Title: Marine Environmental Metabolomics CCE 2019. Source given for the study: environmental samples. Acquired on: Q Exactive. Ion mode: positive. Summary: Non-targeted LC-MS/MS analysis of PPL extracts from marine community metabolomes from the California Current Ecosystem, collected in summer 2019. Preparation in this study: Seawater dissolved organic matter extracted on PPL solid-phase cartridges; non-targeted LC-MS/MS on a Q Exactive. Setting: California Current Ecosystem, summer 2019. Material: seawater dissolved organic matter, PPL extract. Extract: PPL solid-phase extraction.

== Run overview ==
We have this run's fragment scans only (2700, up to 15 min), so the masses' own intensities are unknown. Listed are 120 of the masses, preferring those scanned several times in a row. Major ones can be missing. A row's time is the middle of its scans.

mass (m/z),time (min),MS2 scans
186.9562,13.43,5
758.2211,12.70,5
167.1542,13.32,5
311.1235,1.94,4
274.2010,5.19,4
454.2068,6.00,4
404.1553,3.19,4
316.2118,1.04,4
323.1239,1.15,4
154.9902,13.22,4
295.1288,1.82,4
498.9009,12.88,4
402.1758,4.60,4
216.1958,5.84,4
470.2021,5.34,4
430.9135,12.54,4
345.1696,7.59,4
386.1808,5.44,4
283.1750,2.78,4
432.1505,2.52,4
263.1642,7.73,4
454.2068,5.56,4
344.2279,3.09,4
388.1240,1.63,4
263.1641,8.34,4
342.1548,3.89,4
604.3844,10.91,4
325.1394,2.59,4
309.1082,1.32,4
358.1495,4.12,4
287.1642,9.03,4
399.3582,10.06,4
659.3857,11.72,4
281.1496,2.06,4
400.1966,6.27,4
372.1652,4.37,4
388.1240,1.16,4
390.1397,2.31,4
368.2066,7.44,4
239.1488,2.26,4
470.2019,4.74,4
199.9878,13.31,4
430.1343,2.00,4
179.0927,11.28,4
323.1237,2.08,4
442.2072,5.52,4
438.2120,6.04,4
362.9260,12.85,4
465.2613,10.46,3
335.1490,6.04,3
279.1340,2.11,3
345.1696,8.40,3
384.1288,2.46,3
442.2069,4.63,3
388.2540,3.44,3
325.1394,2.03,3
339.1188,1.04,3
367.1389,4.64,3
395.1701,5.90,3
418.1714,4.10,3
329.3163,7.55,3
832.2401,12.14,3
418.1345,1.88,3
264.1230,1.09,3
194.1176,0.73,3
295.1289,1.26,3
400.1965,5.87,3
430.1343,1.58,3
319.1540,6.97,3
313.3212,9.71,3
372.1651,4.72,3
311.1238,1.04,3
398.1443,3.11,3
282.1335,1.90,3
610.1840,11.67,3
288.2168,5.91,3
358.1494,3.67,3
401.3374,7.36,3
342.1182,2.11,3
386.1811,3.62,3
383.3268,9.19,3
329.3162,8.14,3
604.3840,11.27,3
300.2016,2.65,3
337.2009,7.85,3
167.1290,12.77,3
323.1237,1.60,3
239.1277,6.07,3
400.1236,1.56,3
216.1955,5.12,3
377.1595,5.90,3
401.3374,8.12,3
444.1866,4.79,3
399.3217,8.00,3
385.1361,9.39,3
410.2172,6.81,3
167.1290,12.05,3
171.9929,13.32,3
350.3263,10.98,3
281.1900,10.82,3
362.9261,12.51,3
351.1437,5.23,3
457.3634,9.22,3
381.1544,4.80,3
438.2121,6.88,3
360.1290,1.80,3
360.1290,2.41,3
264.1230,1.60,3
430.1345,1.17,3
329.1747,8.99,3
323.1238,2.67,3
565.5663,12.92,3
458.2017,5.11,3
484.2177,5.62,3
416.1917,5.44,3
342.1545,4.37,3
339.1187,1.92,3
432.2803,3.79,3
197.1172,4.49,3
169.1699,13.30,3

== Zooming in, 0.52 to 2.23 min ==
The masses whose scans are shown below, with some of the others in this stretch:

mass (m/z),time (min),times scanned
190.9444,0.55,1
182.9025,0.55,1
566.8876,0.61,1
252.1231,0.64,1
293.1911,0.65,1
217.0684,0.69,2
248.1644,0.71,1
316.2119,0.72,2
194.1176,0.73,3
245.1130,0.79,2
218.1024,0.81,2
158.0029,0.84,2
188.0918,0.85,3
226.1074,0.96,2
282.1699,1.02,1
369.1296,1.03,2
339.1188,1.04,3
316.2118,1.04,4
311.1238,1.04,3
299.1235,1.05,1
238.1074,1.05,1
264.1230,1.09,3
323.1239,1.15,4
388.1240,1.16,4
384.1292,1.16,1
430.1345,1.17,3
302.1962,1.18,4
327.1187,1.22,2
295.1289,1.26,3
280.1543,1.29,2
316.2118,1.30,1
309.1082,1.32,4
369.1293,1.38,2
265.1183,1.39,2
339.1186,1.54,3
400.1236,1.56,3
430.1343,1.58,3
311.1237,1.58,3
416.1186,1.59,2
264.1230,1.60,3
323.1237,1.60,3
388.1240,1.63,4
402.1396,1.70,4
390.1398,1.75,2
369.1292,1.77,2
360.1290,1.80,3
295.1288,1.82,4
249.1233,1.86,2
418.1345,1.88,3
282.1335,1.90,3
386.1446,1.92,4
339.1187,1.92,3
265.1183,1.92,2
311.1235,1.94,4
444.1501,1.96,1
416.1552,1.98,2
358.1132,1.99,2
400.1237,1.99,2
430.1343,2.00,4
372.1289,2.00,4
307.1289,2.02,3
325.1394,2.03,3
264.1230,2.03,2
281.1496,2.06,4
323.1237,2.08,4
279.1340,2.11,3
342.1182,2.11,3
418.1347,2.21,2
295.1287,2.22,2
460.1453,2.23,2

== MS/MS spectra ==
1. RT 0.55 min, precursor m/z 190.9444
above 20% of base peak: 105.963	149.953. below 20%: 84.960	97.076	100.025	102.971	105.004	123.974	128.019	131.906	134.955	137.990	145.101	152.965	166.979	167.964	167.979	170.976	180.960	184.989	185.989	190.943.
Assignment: Reads as inorganic or metal-containing ion. Confidence 0.80.

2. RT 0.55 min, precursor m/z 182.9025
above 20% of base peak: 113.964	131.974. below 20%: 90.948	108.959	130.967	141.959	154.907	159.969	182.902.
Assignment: Reads as inorganic or metal-containing ion. Confidence 0.80.

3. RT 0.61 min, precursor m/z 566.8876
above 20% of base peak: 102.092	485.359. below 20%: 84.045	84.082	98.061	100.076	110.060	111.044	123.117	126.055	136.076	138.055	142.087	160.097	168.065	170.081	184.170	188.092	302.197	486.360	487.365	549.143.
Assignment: Reads as salt cluster ion. A better scan would help confirm this. Confidence 0.77.

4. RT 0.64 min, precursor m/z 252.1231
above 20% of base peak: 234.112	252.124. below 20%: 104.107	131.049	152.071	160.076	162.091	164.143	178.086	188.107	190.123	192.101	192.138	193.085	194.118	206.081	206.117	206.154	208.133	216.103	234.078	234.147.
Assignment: Likely formula C13H17NO4 ([M+H]+, ion C13H18NO4+). Confidence 0.90.
Peaks:
m/z 104.107 C5H14NO+ loss of C8H4O3
m/z 162.091 C10H12NO+ loss of C3H6O3
m/z 164.143 C11H18N+ loss of C2O4
m/z 178.086 C10H12NO2+ loss of C3H6O2
m/z 188.107 C12H14NO+ loss of CH2O2 + H2O
m/z 190.123 C12H16NO+ loss of CH2O3
m/z 206.081 C11H12NO3+ loss of C2H6O
m/z 216.103 C13H14NO2+ loss of 2 H2O
m/z 234.112 C13H16NO3+ loss of H2O
m/z 252.124 C13H18NO4+ precursor

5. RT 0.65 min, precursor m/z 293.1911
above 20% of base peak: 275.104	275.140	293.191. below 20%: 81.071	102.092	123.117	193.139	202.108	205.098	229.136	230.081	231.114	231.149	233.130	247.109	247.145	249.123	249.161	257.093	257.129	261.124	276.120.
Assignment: Low-mass fragments fit 123.117 C9H15+, 102.092 C5H12NO+, 81.071 C6H9+. No confident formula. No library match.

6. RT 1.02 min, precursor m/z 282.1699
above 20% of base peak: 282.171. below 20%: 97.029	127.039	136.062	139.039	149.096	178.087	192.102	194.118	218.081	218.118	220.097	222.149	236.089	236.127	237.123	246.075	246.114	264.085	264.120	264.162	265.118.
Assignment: Likely formula C15H23NO4 ([M+H]+, ion C15H24NO4+). Confidence 0.82.
Peaks:
m/z 97.029 C5H5O2+ loss of C10H19NO2
m/z 127.039 C6H7O3+ loss of C9H17NO
m/z 136.062 C4H10NO4+ loss of C11H14
m/z 139.039 C7H7O3+ loss of C8H17NO
m/z 149.096 C10H13O+ loss of C5H11NO3
m/z 178.087 C10H12NO2+ loss of C5H12O2
m/z 192.102 C11H14NO2+ loss of C4H10O2
m/z 194.118 C11H16NO2+ loss of C4H8O2
m/z 218.118 C13H16NO2+
m/z 220.097 C12H14NO3+
m/z 222.149 C13H20NO2+ loss of C2H4O2
m/z 282.171 C15H24NO4+ precursor

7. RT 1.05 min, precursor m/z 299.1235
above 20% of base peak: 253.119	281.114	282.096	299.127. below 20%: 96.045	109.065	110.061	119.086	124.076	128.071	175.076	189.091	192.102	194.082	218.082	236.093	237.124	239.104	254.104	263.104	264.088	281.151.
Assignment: Precursor loses H2O to 281.114, 2 H2O to 263.104, CH2O2 to 253.119, C2H4O2 to 239.104. Low-mass fragments fit 128.071 C6H10NO2+, 124.076 C7H10NO+, 119.086 C9H11+, 110.061 C6H8NO+, 109.065 C7H9O+, 96.045 C5H6NO+. No confident formula. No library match.

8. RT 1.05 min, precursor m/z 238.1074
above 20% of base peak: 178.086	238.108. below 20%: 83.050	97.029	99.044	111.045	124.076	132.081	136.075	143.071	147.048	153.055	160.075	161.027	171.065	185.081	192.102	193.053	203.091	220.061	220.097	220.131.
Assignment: Likely formula C12H15NO4 ([M+H]+, ion C12H16NO4+). Confidence 0.90.
Peaks:
m/z 83.050 C5H7O+ loss of C7H9NO3
m/z 99.044 C5H7O2+ loss of C7H9NO2
m/z 160.075 C10H10NO+ loss of C2H6O3
m/z 171.065 C8H11O4+ loss of C4H5N
m/z 178.086 C10H12NO2+ loss of C2H4O2
m/z 192.102 C11H14NO2+ loss of CH2O2
m/z 220.097 C12H14NO3+ loss of H2O
m/z 238.108 C12H16NO4+ precursor

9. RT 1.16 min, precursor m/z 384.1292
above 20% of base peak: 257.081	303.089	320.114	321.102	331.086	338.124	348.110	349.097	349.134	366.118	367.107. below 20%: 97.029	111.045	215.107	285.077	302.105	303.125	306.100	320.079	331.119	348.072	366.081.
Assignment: Tentative composition C17H22NO9+.

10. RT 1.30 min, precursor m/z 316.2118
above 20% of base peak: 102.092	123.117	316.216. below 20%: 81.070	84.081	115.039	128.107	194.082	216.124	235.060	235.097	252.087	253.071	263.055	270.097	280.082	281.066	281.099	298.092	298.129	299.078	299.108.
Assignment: Likely formula C16H29NO5 ([M+H]+, ion C16H30NO5+). Confidence 0.84.
Peaks:
m/z 81.070 C6H9+
m/z 84.081 C5H10N+
m/z 102.092 C5H12NO+
m/z 115.039 C5H7O3+
m/z 123.117 C9H15+ loss of C7H15NO5
m/z 128.107 C7H14NO+ loss of C9H16O4
m/z 316.216 C16H30NO5+ precursor

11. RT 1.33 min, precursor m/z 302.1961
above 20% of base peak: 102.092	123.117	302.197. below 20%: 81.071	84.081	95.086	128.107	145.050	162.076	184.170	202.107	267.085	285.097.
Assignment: Tentatively CC1(C)CC(OC(=O)CCC(=O)O)CC(C)(C)N1CCO or a related isomer (C15H27NO5, [M+H]+). Confidence 0.52.
Peaks:
m/z 81.071 C6H9+
m/z 84.081 C5H10N+
m/z 102.092 C5H12NO+
m/z 123.117 C9H15+ loss of C6H13NO5
m/z 202.107 C9H16NO4+ loss of C6H12O
m/z 302.197 C15H28NO5+ precursor
Structure candidates for C15H27NO5 [M+H]+, most likely first:
CC1(C)CC(OC(=O)CCC(=O)O)CC(C)(C)N1CCO, p=33%
CC1(C)CC(O)CC(C)(C)N1CCOC(=O)CCC(=O)O, p=7%
CCON1C(C)(C)CC(OC(=O)CCC(=O)O)CC1(C)C, p=3%
not listed, p=57%

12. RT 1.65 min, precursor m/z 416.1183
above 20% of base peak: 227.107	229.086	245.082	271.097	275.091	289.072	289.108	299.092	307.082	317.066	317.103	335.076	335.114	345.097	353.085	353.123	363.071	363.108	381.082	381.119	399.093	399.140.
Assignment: Likely formula C17H18O11 ([M+NH4]+, ion C17H22NO11+). Confidence 0.93.
Peaks:
m/z 227.107 C15H15O2+ loss of C2H7NO9
m/z 229.086 C14H13O3+ loss of C3H9NO8
m/z 245.082 C14H13O4+ loss of C3H9NO7
m/z 271.097 C16H15O4+
m/z 275.091 C15H15O5+ loss of C2H7NO6
m/z 289.072 C15H13O6+
m/z 289.108 C16H17O5+ loss of CH5NO6
m/z 307.082 C15H15O7+ loss of C2H7NO4
m/z 317.066 C16H13O7+
m/z 381.082 C17H17O10+ loss of H2O + NH3
m/z 399.093 C17H19O11+ loss of NH3

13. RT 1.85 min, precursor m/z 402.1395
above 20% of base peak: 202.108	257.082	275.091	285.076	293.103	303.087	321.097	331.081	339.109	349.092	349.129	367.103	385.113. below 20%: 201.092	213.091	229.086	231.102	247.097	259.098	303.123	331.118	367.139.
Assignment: Ion formula C17H24NO10+; adduct and structure open. Confidence 1.00.
Peaks:
m/z 201.092 C13H13O2+
m/z 202.108 C9H16NO4+
m/z 213.091 C14H13O2+
m/z 229.086 C14H13O3+
m/z 231.102 C14H15O3+ loss of C3H9NO7
m/z 247.097 C14H15O4+ loss of C3H9NO6
m/z 257.082 C15H13O4+
m/z 259.098 C15H15O4+
m/z 285.076 C16H13O5+
m/z 293.103 C15H17O6+ loss of C2H7NO4
m/z 303.087 C16H15O6+
m/z 321.097 C16H17O7+
m/z 331.081 C17H15O7+
m/z 339.109 C16H19O8+ loss of CH5NO2
m/z 349.092 C17H17O8+ loss of 2 H2O + NH3
m/z 367.103 C17H19O9+ loss of H2O + NH3
m/z 385.113 C17H21O10+ loss of NH3

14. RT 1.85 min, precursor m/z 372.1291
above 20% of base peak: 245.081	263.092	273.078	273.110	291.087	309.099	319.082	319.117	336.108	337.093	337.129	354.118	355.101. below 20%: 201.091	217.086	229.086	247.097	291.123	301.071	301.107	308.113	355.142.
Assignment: Ion formula C16H22NO9+; adduct and structure open. Confidence 1.00.
Peaks:
m/z 201.091 C13H13O2+ loss of C3H9NO7
m/z 217.086 C13H13O3+ loss of C3H9NO6
m/z 229.086 C14H13O3+
m/z 245.081 C14H13O4+
m/z 247.097 C14H15O4+ loss of C2H7NO5
m/z 263.092 C14H15O5+ loss of C2H7NO4
m/z 291.087 C15H15O6+
m/z 301.071 C16H13O6+
m/z 308.113 C15H18NO6+ loss of CH2O2 + H2O
m/z 309.099 C15H17O7+ loss of CH5NO2
m/z 319.082 C16H15O7+ loss of 2 H2O + NH3
m/z 336.108 C16H18NO7+ loss of 2 H2O
m/z 337.093 C16H17O8+ loss of H2O + NH3

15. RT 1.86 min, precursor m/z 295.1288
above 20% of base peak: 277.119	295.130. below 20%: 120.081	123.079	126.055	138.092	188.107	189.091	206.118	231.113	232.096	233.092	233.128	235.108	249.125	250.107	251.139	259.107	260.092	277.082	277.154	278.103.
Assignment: Ion formula C14H19N2O5+; adduct and structure open. Confidence 1.00.
Peaks:
m/z 120.081 C8H10N+ loss of C6H9NO5
m/z 126.055 C6H8NO2+ loss of C8H11NO3
m/z 138.092 C8H12NO+ loss of C6H7NO4
m/z 188.107 C12H14NO+ loss of C2H5NO4
m/z 189.091 C12H13O2+ loss of C2H6N2O3
m/z 206.118 C12H16NO2+ loss of C2H3NO3
m/z 231.113 C13H15N2O2+ loss of CH2O2 + H2O
m/z 233.092 C12H13N2O3+ loss of C2H6O2
m/z 235.108 C12H15N2O3+ loss of C2H4O2
m/z 249.125 C13H17N2O3+ loss of CH2O2
m/z 260.092 C14H14NO4+ loss of H2O + NH3
m/z 277.119 C14H17N2O4+ loss of H2O
m/z 278.103 C14H16NO5+ loss of NH3
m/z 295.130 C14H19N2O5+ precursor

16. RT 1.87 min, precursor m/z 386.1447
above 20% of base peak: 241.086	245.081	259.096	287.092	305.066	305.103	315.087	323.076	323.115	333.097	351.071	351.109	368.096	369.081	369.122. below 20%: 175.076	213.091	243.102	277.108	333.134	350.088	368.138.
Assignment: Likely formula C17H20O9 ([M+NH4]+, ion C17H24NO9+). Confidence 0.94.
Peaks:
m/z 175.076 C11H11O2+
m/z 213.091 C14H13O2+
m/z 243.102 C15H15O3+
m/z 245.081 C14H13O4+
m/z 277.108 C15H17O5+ loss of C2H7NO4
m/z 287.092 C16H15O5+
m/z 305.066 C15H13O7+
m/z 305.103 C16H17O6+
m/z 315.087 C17H15O6+
m/z 333.097 C17H17O7+ loss of 2 H2O + NH3
m/z 351.109 C17H19O8+ loss of H2O + NH3

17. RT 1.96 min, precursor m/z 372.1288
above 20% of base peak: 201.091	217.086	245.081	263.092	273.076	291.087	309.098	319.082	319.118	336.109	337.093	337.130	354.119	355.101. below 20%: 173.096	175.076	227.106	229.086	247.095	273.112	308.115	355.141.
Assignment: Ion formula C16H22NO9+; adduct and structure open. Confidence 1.00.
Peaks:
m/z 173.096 C12H13O+ loss of C4H9NO8
m/z 175.076 C11H11O2+ loss of C5H11NO7
m/z 201.091 C13H13O2+ loss of C3H9NO7
m/z 217.086 C13H13O3+ loss of C3H9NO6
m/z 229.086 C14H13O3+
m/z 263.092 C14H15O5+ loss of C2H7NO4
m/z 273.076 C15H13O5+
m/z 291.087 C15H15O6+
m/z 308.115 C15H18NO6+ loss of CH2O2 + H2O
m/z 309.098 C15H17O7+ loss of CH5NO2
m/z 319.082 C16H15O7+ loss of 2 H2O + NH3
m/z 336.109 C16H18NO7+ loss of 2 H2O
m/z 337.093 C16H17O8+ loss of H2O + NH3
m/z 354.119 C16H20NO8+ loss of H2O

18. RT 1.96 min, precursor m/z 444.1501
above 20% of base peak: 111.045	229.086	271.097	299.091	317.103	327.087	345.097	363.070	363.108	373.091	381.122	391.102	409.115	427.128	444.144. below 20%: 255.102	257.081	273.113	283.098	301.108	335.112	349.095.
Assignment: Likely formula C19H22O11 ([M+NH4]+, ion C19H26NO11+). Confidence 0.97.
Peaks:
m/z 111.045 C6H7O2+
m/z 229.086 C14H13O3+
m/z 255.102 C16H15O3+
m/z 271.097 C16H15O4+
m/z 273.113 C16H17O4+ loss of C3H9NO7
m/z 283.098 C17H15O4+
m/z 299.091 C17H15O5+
m/z 301.108 C17H17O5+
m/z 317.103 C17H17O6+
m/z 327.087 C18H15O6+
m/z 345.097 C18H17O7+
m/z 363.108 C18H19O8+
m/z 409.115 C19H21O10+ loss of H2O + NH3

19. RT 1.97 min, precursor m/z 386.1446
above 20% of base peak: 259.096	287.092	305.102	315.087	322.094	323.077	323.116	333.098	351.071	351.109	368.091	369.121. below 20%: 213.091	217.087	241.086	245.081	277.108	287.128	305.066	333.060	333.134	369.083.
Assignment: Ion formula C17H24NO9+; adduct and structure open. Confidence 1.00.
Peaks:
m/z 213.091 C14H13O2+
m/z 217.087 C13H13O3+ loss of C4H11NO6
m/z 241.086 C15H13O3+
m/z 245.081 C14H13O4+
m/z 277.108 C15H17O5+ loss of C2H7NO4
m/z 287.092 C16H15O5+
m/z 305.066 C15H13O7+
m/z 305.102 C16H17O6+
m/z 315.087 C17H15O6+
m/z 322.094 C15H16NO7+
m/z 323.077 C15H15O8+
m/z 333.098 C17H17O7+ loss of 2 H2O + NH3
m/z 351.109 C17H19O8+ loss of H2O + NH3

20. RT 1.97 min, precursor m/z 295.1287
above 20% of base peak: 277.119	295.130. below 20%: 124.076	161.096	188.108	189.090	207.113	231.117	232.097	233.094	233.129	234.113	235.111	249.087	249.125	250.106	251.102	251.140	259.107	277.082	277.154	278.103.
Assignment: Ion formula C14H19N2O5+; adduct and structure open. Confidence 1.00.
Peaks:
m/z 124.076 C7H10NO+ loss of C7H9NO4
m/z 161.096 C11H13O+ loss of C3H6N2O4
m/z 188.108 C12H14NO+ loss of C2H5NO4
m/z 207.113 C11H15N2O2+ loss of C3H4O3
m/z 233.094 C12H13N2O3+ loss of C2H6O2
m/z 233.129 C13H17N2O2+ loss of CH2O3
m/z 234.113 C13H16NO3+ loss of CH3NO2
m/z 249.125 C13H17N2O3+ loss of CH2O2
m/z 251.140 C13H19N2O3+ loss of CO2
m/z 277.119 C14H17N2O4+ loss of H2O
m/z 278.103 C14H16NO5+ loss of NH3
m/z 295.130 C14H19N2O5+ precursor

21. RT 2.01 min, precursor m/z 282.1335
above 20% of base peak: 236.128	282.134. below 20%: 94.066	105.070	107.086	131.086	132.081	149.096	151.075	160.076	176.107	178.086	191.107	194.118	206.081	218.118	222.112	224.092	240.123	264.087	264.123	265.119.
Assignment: Likely formula C14H19NO5 ([M+H]+, ion C14H20NO5+). Confidence 0.96. Class: Carboxylic acids and derivatives.
Peaks:
m/z 94.066 C6H8N+ loss of C8H12O5
m/z 105.070 C8H9+ loss of C6H11NO5
m/z 107.086 C8H11+ loss of C6H9NO5
m/z 131.086 C10H11+ loss of C4H9NO5
m/z 132.081 C9H10N+ loss of C5H10O5
m/z 149.096 C10H13O+ loss of C4H7NO4
m/z 151.075 C9H11O2+ loss of C5H9NO3
m/z 160.076 C10H10NO+ loss of C4H10O4
m/z 176.107 C11H14NO+ loss of C3H6O4
m/z 178.086 C10H12NO2+ loss of C4H8O3
m/z 191.107 C12H15O2+ loss of C2H5NO3
m/z 194.118 C11H16NO2+ loss of C3H4O3
m/z 206.081 C11H12NO3+ loss of C3H8O2
m/z 218.118 C13H16NO2+ loss of CH2O2 + H2O
m/z 224.092 C11H14NO4+ loss of C3H6O
m/z 236.128 C13H18NO3+ loss of CH2O2
m/z 240.123 C12H18NO4+ loss of C2H2O
m/z 264.123 C14H18NO4+ loss of H2O
m/z 282.134 C14H20NO5+ precursor
Structure candidates for C14H19NO5 [M+H]+, most likely first:
CC(=O)C=CC=C(C)C1CNC(C(=O)O)C1CC(=O)O (in silico), p=22%
not listed, p=78%

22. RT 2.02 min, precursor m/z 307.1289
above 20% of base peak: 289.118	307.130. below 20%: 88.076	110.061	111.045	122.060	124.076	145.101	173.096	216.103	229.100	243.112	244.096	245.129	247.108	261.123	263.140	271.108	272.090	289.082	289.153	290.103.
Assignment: Ion formula C15H19N2O5+; adduct and structure open. Confidence 1.00.
Peaks:
m/z 88.076 C4H10NO+
m/z 110.061 C6H8NO+ loss of C9H11NO4
m/z 111.045 C6H7O2+ loss of C9H12N2O3
m/z 122.060 C7H8NO+ loss of C8H11NO4
m/z 124.076 C7H10NO+ loss of C8H9NO4
m/z 173.096 C12H13O+ loss of C3H6N2O4
m/z 216.103 C13H14NO2+ loss of C2H5NO3
m/z 243.112 C11H17NO5+•
m/z 245.129 C14H17N2O2+ loss of CH2O3
m/z 263.140 C14H19N2O3+ loss of CO2
m/z 271.108 C15H15N2O3+ loss of 2 H2O
m/z 289.118 C15H17N2O4+ loss of H2O
m/z 290.103 C15H16NO5+ loss of NH3
m/z 307.130 C15H19N2O5+ precursor

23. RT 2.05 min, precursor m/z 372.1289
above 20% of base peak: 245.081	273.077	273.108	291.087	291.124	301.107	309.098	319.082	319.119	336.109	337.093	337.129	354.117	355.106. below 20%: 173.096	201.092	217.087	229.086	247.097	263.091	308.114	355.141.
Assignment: Ion formula C16H22NO9+; adduct and structure open. Confidence 1.00.
Peaks:
m/z 173.096 C12H13O+ loss of C4H9NO8
m/z 201.092 C13H13O2+ loss of C3H9NO7
m/z 217.087 C13H13O3+ loss of C3H9NO6
m/z 229.086 C14H13O3+
m/z 245.081 C14H13O4+
m/z 247.097 C14H15O4+ loss of C2H7NO5
m/z 273.077 C15H13O5+
m/z 291.087 C15H15O6+
m/z 308.114 C15H18NO6+ loss of CH2O2 + H2O
m/z 309.098 C15H17O7+ loss of CH5NO2
m/z 319.082 C16H15O7+ loss of 2 H2O + NH3
m/z 336.109 C16H18NO7+ loss of 2 H2O
m/z 337.093 C16H17O8+ loss of H2O + NH3

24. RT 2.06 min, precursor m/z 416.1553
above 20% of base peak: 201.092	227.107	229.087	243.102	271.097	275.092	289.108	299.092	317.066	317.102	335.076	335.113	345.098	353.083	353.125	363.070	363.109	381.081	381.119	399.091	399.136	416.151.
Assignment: Likely formula C18H22O10 ([M+NH4]+, ion C18H26NO10+). Confidence 0.97.
Peaks:
m/z 201.092 C13H13O2+
m/z 227.107 C15H15O2+
m/z 243.102 C15H15O3+
m/z 271.097 C16H15O4+
m/z 275.092 C15H15O5+
m/z 289.108 C16H17O5+
m/z 299.092 C17H15O5+
m/z 317.066 C16H13O7+
m/z 317.102 C17H17O6+
m/z 335.076 C16H15O8+
m/z 335.113 C17H19O7+
m/z 345.098 C18H17O7+
m/z 353.125 C17H21O8+ loss of CH5NO2
m/z 363.109 C18H19O8+ loss of 2 H2O + NH3
m/z 381.119 C18H21O9+ loss of H2O + NH3

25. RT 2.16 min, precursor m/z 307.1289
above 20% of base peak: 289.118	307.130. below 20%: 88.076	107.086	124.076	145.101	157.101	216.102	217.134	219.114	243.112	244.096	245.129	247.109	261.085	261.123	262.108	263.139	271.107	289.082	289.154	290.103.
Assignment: Ion formula C15H19N2O5+; adduct and structure open. Confidence 1.00.
Peaks:
m/z 88.076 C4H10NO+
m/z 107.086 C8H11+
m/z 124.076 C7H10NO+ loss of C8H9NO4
m/z 157.101 C12H13+ loss of C3H6N2O5
m/z 216.102 C13H14NO2+ loss of C2H5NO3
m/z 217.134 C13H17N2O+ loss of C2H2O4
m/z 219.114 C12H15N2O2+ loss of C3H4O3
m/z 245.129 C14H17N2O2+ loss of CH2O3
m/z 247.109 C13H15N2O3+ loss of C2H4O2
m/z 262.108 C14H16NO4+ loss of CH3NO
m/z 289.118 C15H17N2O4+ loss of H2O
m/z 290.103 C15H16NO5+ loss of NH3
m/z 307.130 C15H19N2O5+ precursor

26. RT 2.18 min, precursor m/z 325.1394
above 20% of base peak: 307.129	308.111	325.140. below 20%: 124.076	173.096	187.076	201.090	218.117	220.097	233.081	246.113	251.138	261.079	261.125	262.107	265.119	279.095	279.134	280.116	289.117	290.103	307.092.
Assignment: Ion formula C15H21N2O6+; adduct and structure open. Confidence 0.99.
Peaks:
m/z 124.076 C7H10NO+
m/z 173.096 C12H13O+ loss of C3H8N2O5
m/z 187.076 C12H11O2+ loss of C3H10N2O4
m/z 220.097 C12H14NO3+ loss of C3H7NO3
m/z 233.081 C13H13O4+ loss of C2H8N2O2
m/z 246.113 C14H16NO3+ loss of CH5NO3
m/z 261.125 C14H17N2O3+ loss of CH2O2 + H2O
m/z 265.119 C13H17N2O4+ loss of C2H4O2
m/z 279.134 C14H19N2O4+ loss of CH2O2
m/z 290.103 C15H16NO5+ loss of H2O + NH3
m/z 307.129 C15H19N2O5+ loss of H2O
m/z 325.140 C15H21N2O6+ precursor

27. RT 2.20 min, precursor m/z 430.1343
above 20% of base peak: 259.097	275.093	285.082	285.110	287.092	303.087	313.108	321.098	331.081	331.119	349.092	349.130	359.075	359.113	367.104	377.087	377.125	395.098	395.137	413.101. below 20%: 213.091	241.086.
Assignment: Likely formula C18H20O11 ([M+NH4]+, ion C18H24NO11+). Confidence 0.95.
Peaks:
m/z 259.097 C15H15O4+ loss of C3H9NO7
m/z 275.093 C15H15O5+ loss of C3H9NO6
m/z 285.082 C9H17O10+ loss of C9H7NO
m/z 287.092 C16H15O5+
m/z 303.087 C16H15O6+
m/z 321.098 C16H17O7+ loss of C2H7NO4
m/z 331.081 C17H15O7+
m/z 349.092 C17H17O8+
m/z 367.104 C17H19O9+ loss of CH5NO2
m/z 377.087 C18H17O9+ loss of 2 H2O + NH3
m/z 395.098 C18H19O10+ loss of H2O + NH3

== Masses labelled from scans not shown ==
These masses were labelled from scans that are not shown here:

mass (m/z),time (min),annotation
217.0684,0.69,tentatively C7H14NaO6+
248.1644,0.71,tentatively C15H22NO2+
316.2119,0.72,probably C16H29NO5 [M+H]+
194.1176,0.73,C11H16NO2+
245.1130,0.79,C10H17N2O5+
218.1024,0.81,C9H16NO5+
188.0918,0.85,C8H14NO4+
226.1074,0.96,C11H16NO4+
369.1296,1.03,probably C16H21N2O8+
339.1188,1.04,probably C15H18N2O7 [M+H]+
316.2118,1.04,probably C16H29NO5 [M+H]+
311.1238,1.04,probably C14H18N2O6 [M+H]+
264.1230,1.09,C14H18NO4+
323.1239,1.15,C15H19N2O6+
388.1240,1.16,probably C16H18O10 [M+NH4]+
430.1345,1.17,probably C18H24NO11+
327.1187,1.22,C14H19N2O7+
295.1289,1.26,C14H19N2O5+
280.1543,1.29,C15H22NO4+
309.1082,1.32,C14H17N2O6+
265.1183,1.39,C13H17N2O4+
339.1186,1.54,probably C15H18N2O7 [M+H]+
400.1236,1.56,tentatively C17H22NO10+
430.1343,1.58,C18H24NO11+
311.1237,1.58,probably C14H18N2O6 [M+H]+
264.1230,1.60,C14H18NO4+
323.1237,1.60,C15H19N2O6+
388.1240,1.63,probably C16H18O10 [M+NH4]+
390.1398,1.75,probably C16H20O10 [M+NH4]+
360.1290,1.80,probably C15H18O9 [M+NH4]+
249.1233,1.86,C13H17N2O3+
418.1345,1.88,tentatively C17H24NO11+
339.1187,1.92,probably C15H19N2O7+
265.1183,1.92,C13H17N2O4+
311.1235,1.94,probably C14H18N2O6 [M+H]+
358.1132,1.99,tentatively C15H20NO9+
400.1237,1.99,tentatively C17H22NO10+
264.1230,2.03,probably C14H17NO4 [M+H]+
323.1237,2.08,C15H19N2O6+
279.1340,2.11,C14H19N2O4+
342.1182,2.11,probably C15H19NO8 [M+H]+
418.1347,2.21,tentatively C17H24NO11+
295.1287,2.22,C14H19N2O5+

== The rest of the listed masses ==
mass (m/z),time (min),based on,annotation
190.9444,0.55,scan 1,probably an inorganic or metal-containing ion
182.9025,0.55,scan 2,probably an inorganic or metal-containing ion
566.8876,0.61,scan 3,probably a salt cluster ion
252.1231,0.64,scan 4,probably C13H17NO4 [M+H]+
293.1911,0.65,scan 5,unknown
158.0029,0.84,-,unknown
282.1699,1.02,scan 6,probably C15H23NO4 [M+H]+
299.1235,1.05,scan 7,unknown
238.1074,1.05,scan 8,probably C12H15NO4 [M+H]+
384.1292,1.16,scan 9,tentatively C17H22NO9+
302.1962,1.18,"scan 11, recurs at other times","tentatively CC1(C)CC(OC(=O)CCC(=O)O)CC(C)(C)N1CCO or an isomer, C15H27NO5 [M+H]+, usually a lab contaminant (perhaps background, or a peak's tail)"
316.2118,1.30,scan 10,probably C16H29NO5 [M+H]+
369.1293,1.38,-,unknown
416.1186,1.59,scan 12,probably C17H18O11 [M+NH4]+
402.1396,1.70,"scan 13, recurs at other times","C17H24NO10+ (perhaps background, or a peak's tail)"
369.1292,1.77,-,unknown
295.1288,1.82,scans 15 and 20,C14H19N2O5+
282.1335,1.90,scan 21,probably C14H19NO5 [M+H]+
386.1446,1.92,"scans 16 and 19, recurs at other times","probably C17H20O9 [M+NH4]+ (perhaps background, or a peak's tail)"
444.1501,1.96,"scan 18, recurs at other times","probably C19H22O11 [M+NH4]+ (perhaps background, or a peak's tail)"
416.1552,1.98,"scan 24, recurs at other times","probably C18H22O10 [M+NH4]+ (perhaps background, or a peak's tail)"
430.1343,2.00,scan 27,probably C18H20O11 [M+NH4]+
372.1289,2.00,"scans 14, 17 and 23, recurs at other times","C16H22NO9+ (perhaps background, or a peak's tail)"
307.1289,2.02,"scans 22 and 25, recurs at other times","C15H19N2O5+ (perhaps background, or a peak's tail)"
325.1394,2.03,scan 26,C15H21N2O6+
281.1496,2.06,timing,probably [M+NH4]+ of the molecule that gives 264.1230 (C14H17NO4)
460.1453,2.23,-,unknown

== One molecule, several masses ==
- At 2.03 min, 2 masses probably come from one molecule, C14H17NO4: 264.1230 [M+H]+ and 281.1496 [M+NH4]+.